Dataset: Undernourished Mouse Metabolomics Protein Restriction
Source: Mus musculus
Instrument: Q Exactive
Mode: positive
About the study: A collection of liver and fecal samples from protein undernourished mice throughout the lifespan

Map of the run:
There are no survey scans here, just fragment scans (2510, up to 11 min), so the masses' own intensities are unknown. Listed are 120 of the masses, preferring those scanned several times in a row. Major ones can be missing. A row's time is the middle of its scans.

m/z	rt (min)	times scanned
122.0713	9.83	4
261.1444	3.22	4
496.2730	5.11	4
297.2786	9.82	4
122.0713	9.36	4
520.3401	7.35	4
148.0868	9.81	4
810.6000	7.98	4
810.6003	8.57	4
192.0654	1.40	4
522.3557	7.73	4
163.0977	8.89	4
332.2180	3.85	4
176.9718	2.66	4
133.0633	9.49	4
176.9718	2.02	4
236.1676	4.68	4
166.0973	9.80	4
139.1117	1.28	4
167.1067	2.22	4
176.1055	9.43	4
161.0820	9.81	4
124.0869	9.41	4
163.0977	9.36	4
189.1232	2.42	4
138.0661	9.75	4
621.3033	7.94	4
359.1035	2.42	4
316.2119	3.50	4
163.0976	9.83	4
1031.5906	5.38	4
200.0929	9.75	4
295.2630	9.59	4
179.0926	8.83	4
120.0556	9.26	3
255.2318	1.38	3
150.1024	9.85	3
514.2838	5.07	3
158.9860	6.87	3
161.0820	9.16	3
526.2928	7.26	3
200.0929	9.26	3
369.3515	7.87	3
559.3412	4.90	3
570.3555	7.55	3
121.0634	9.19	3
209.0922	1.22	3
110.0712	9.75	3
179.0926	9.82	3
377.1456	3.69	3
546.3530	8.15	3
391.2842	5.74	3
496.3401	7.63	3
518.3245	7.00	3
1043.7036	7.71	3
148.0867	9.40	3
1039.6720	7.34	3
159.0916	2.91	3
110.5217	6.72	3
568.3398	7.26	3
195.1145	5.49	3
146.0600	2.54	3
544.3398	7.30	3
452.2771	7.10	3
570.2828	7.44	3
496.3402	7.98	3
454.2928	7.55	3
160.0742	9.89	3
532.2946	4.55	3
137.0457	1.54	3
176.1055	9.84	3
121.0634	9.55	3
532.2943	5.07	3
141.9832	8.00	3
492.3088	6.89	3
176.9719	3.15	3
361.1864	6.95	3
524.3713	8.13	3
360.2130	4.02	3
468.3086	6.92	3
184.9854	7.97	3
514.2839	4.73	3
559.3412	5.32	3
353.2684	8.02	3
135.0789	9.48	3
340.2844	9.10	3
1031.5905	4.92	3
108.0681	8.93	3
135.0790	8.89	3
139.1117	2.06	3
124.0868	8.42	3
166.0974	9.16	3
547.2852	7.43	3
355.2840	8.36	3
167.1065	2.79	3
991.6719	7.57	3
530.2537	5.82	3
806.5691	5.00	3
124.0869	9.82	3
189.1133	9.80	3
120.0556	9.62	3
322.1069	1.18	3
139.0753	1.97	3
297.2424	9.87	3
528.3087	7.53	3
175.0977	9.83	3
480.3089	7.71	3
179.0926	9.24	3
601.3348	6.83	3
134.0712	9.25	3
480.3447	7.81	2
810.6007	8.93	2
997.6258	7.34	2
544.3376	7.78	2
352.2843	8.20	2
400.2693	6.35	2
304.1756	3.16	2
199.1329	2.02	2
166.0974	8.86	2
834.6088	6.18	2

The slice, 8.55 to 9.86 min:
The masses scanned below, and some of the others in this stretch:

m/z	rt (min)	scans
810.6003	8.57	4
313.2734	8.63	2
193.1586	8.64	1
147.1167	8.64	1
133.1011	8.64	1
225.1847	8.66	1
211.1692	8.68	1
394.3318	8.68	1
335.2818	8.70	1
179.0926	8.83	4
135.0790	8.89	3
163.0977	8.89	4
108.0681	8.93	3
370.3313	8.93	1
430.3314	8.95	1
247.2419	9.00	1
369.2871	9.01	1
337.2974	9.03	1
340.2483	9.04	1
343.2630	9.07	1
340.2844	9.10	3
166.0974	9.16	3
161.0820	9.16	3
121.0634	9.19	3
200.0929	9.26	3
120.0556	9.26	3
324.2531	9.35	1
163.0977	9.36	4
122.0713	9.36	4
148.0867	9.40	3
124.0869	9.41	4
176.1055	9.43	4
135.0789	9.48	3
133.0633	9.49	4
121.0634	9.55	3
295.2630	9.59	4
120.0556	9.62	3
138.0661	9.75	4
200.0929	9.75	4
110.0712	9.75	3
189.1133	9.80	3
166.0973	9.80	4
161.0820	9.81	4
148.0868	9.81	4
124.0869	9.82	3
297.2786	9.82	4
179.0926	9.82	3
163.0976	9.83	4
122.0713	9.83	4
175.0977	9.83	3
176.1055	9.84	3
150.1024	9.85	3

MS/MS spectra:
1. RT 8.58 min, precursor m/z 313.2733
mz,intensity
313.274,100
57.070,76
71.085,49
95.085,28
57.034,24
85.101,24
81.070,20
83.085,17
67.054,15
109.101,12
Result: Ion formula C19H37O3+; adduct and structure open. (p = 1.00). Class: Glycerolipids.
Peak assignments:
- 57.034 = C3H5O+
- 57.070 = C4H9+
- 67.054 = C5H7+
- 71.085 = C5H11+
- 81.070 = C6H9+
- 83.085 = C6H11+
- 85.101 = C6H13+
- 95.085 = C7H11+
- 109.101 = C8H13+
- 313.274 = C19H37O3+ (precursor)

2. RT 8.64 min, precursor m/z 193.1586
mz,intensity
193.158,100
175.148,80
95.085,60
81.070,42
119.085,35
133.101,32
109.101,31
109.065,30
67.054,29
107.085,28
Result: Ion formula C13H21O+; adduct and structure open. (p = 1.00).
Peak assignments:
- 67.054 = C5H7+
- 81.070 = C6H9+
- 95.085 = C7H11+ (loss of C6H10O)
- 107.085 = C8H11+ (loss of C5H10O)
- 109.065 = C7H9O+ (loss of C6H12)
- 109.101 = C8H13+ (loss of C5H8O)
- 119.085 = C9H11+ (loss of C4H10O)
- 133.101 = C10H13+ (loss of C3H8O)
- 175.148 = C13H19+ (loss of H2O)
- 193.158 = C13H21O+ (precursor)

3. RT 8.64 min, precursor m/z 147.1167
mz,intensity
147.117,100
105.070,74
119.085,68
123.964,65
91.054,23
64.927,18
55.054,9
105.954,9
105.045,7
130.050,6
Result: Ion formula probably C11H15+. (p = 0.89).
Peak assignments:
- 55.054 = C4H7+ (loss of C7H8)
- 91.054 = C7H7+ (loss of C4H8)
- 105.070 = C8H9+ (loss of C3H6)
- 119.085 = C9H11+ (loss of C2H4)
- 147.117 = C11H15+ (precursor)

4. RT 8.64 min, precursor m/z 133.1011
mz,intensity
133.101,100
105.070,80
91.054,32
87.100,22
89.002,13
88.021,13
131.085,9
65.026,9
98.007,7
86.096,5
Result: Ion formula probably C10H13+. Possibly formed in the source. (p = 0.87).
Peak assignments:
- 91.054 = C7H7+ (loss of C3H6)
- 105.070 = C8H9+ (loss of C2H4)
- 133.101 = C10H13+ (precursor)

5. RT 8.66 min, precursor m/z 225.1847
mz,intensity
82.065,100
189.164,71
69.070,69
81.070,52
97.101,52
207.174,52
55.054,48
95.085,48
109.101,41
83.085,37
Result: Ion formula C14H25O2+; adduct and structure open. (p = 1.00).
Peak assignments:
- 55.054 = C4H7+
- 69.070 = C5H9+
- 81.070 = C6H9+
- 83.085 = C6H11+
- 95.085 = C7H11+
- 97.101 = C7H13+
- 109.101 = C8H13+
- 189.164 = C14H21+ (loss of 2 H2O)
- 207.174 = C14H23O+ (loss of H2O)

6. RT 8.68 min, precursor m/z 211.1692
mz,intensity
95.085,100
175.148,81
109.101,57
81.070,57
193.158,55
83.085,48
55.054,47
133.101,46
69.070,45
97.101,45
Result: Likely the lipid FA 13:1;O (C13H24O3, [M+H-H2O]+). (p = 0.74).
Peak assignments:
- 55.054 = C4H7+
- 69.070 = C5H9+
- 81.070 = C6H9+
- 83.085 = C6H11+
- 95.085 = C7H11+
- 97.101 = C7H13+
- 109.101 = C8H13+
- 133.101 = C10H13+
- 175.148 = C13H19+ (loss of 2 H2O)
- 193.158 = C13H21O+ (loss of H2O)

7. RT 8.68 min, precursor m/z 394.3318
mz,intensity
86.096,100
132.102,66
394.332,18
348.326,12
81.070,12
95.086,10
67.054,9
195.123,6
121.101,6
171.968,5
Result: FA 18:2 amide of leucine, C24H43NO3, [M+H]+ (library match). Belongs to N-acyl amide.
Peak assignments:
- 67.054 = C5H7+
- 81.070 = C6H9+
- 86.096 = C5H12N+
- 95.086 = C7H11+
- 121.101 = C9H13+
- 132.102 = C6H14NO2+
- 348.326 = C23H42NO+ (loss of CH2O2)
- 394.332 = C24H44NO3+ (precursor)

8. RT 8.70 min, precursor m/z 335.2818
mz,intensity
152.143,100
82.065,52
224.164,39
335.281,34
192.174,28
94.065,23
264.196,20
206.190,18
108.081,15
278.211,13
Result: Small ions: 152.143 C10H18N+, 108.081 C7H10N+, 94.065 C6H8N+, 82.065 C5H8N+. Formula: undetermined. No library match.

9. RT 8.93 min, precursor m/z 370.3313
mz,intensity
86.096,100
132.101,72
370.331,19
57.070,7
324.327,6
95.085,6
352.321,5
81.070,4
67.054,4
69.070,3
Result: Likely formula C22H43NO3 ([M+H]+, ion C22H44NO3+). (p = 0.99). Class: Carboxylic acids and derivatives.
Peak assignments:
- 57.070 = C4H9+
- 86.096 = C5H12N+
- 95.085 = C7H11+
- 132.101 = C6H14NO2+
- 352.321 = C22H42NO2+ (loss of H2O)
- 370.331 = C22H44NO3+ (precursor)

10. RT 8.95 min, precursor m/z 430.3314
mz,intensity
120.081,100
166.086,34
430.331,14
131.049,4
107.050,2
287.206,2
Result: Likely formula C27H43NO3 ([M+H]+, ion C27H44NO3+). (p = 0.98). Class: Carboxylic acids and derivatives.
Peak assignments:
- 120.081 = C8H10N+
- 166.086 = C9H12NO2+
- 430.331 = C27H44NO3+ (precursor)

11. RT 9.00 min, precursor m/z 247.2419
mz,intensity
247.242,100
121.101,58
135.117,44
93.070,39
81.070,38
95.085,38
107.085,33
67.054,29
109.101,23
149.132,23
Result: Ion formula C18H31+; adduct and structure open. (p = 1.00).
Peak assignments:
- 67.054 = C5H7+
- 81.070 = C6H9+
- 93.070 = C7H9+
- 95.085 = C7H11+
- 107.085 = C8H11+
- 109.101 = C8H13+
- 121.101 = C9H13+
- 135.117 = C10H15+
- 149.132 = C11H17+ (loss of C7H14)
- 247.242 = C18H31+ (precursor)

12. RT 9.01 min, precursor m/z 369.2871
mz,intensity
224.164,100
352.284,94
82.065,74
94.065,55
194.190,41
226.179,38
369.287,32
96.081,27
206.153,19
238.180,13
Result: Small ions: 96.081 C6H10N+, 94.065 C6H8N+, 82.065 C5H8N+. Formula: undetermined. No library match.

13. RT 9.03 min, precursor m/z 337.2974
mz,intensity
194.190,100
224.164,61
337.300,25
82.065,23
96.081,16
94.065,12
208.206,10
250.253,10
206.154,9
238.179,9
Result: Small ions: 96.081 C6H10N+, 94.065 C6H8N+, 82.065 C5H8N+. Formula: undetermined. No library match.

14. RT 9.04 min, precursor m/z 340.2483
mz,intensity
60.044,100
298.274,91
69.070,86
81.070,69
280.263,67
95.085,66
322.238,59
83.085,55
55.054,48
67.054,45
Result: Ion formula C19H34NO4+; adduct and structure open. (p = 0.99).
Peak assignments:
- 55.054 = C4H7+
- 60.044 = C2H6NO+
- 67.054 = C5H7+
- 69.070 = C5H9+
- 81.070 = C6H9+
- 83.085 = C6H11+
- 95.085 = C7H11+
- 322.238 = C19H32NO3+ (loss of H2O)

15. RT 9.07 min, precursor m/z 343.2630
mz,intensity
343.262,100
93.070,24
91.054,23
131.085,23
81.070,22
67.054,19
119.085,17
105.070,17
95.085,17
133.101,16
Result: Ion formula C23H35O2+; adduct and structure open. (p = 1.00). Class: Fatty Acyls.
Peak assignments:
- 67.054 = C5H7+
- 81.070 = C6H9+
- 91.054 = C7H7+
- 93.070 = C7H9+
- 95.085 = C7H11+
- 105.070 = C8H9+
- 119.085 = C9H11+
- 131.085 = C10H11+
- 133.101 = C10H13+
- 343.262 = C23H35O2+ (precursor)

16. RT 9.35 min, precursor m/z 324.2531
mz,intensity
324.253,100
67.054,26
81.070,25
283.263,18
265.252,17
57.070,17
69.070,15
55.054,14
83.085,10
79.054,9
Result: Ion formula C19H34NO3+; adduct and structure open. This scan alone may not settle the call. (p = 0.95).
Peak assignments:
- 55.054 = C4H7+
- 57.070 = C4H9+
- 67.054 = C5H7+
- 69.070 = C5H9+
- 79.054 = C6H7+
- 81.070 = C6H9+
- 83.085 = C6H11+
- 265.252 = C18H33O+ (loss of CHNO2)
- 324.253 = C19H34NO3+ (precursor)

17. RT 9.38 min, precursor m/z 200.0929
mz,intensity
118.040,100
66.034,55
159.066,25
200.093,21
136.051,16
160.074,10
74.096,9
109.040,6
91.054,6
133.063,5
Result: Likely formula C10H9N5 ([M+H]+, ion C10H10N5+). (p = 0.90).
Peak assignments:
- 66.034 = C4H4N+
- 91.054 = C7H7+
- 118.040 = C6H4N3+ (loss of C4H6N2)
- 159.066 = C8H7N4+ (loss of C2H3N)
- 160.074 = C8H8N4+•
- 200.093 = C10H10N5+ (precursor)

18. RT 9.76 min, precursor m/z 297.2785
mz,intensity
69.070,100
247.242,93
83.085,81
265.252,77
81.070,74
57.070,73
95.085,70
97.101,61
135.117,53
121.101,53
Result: A weak lead: FA 18:1 methyl ester, C19H36O2, [M+H]+. (p = 0.65).
Peak assignments:
- 57.070 = C4H9+
- 69.070 = C5H9+
- 81.070 = C6H9+
- 83.085 = C6H11+
- 95.085 = C7H11+
- 97.101 = C7H13+
- 121.101 = C9H13+
- 135.117 = C10H15+
- 247.242 = C18H31+
- 265.252 = C18H33O+ (loss of CH4O)

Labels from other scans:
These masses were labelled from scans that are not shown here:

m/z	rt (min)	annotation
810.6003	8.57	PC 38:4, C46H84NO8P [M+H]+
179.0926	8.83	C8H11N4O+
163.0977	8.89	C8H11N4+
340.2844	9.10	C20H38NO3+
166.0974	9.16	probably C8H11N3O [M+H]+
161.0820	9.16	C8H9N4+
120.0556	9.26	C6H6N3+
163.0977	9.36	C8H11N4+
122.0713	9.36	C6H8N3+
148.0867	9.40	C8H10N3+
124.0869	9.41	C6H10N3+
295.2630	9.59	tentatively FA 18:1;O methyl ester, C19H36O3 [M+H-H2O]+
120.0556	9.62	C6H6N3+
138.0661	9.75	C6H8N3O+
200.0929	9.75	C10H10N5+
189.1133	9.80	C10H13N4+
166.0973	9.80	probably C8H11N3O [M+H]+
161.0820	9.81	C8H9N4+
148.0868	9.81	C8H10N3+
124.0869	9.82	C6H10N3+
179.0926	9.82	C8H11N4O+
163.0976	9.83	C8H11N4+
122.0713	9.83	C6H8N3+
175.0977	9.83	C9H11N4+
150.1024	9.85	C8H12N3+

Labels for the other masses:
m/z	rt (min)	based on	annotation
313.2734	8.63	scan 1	C19H37O3+
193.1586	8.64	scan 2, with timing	probably [M+H-2H2O]+ of the molecule that gives 211.1692 (likely FA 13:1;O)
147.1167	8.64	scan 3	tentatively C11H15+
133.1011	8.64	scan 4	tentatively C10H13+
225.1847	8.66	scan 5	C14H25O2+
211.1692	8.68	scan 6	likely FA 13:1;O, C13H24O3 [M+H-H2O]+
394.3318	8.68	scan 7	putatively FA 18:2 amide of leucine, C24H43NO3 [M+H]+
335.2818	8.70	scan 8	no label
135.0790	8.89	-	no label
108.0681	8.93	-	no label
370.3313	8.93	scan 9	probably C22H43NO3 [M+H]+
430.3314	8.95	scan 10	probably C27H43NO3 [M+H]+
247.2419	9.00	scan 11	C18H31+
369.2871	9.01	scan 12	no label
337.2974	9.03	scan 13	no label
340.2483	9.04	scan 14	C19H34NO4+
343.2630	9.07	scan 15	C23H35O2+
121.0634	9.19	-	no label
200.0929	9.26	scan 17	probably C10H9N5 [M+H]+
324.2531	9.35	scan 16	probably C19H34NO3+
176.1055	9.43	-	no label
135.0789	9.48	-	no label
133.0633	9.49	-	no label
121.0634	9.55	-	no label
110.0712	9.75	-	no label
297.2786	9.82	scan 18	tentatively FA 18:1 methyl ester, C19H36O2 [M+H]+
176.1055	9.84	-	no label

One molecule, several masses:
- At 8.68 min, 2 masses probably come from one molecule, likely FA 13:1;O (C13H24O3): 211.1692 [M+H-H2O]+ and 193.1586 [M+H-2H2O]+.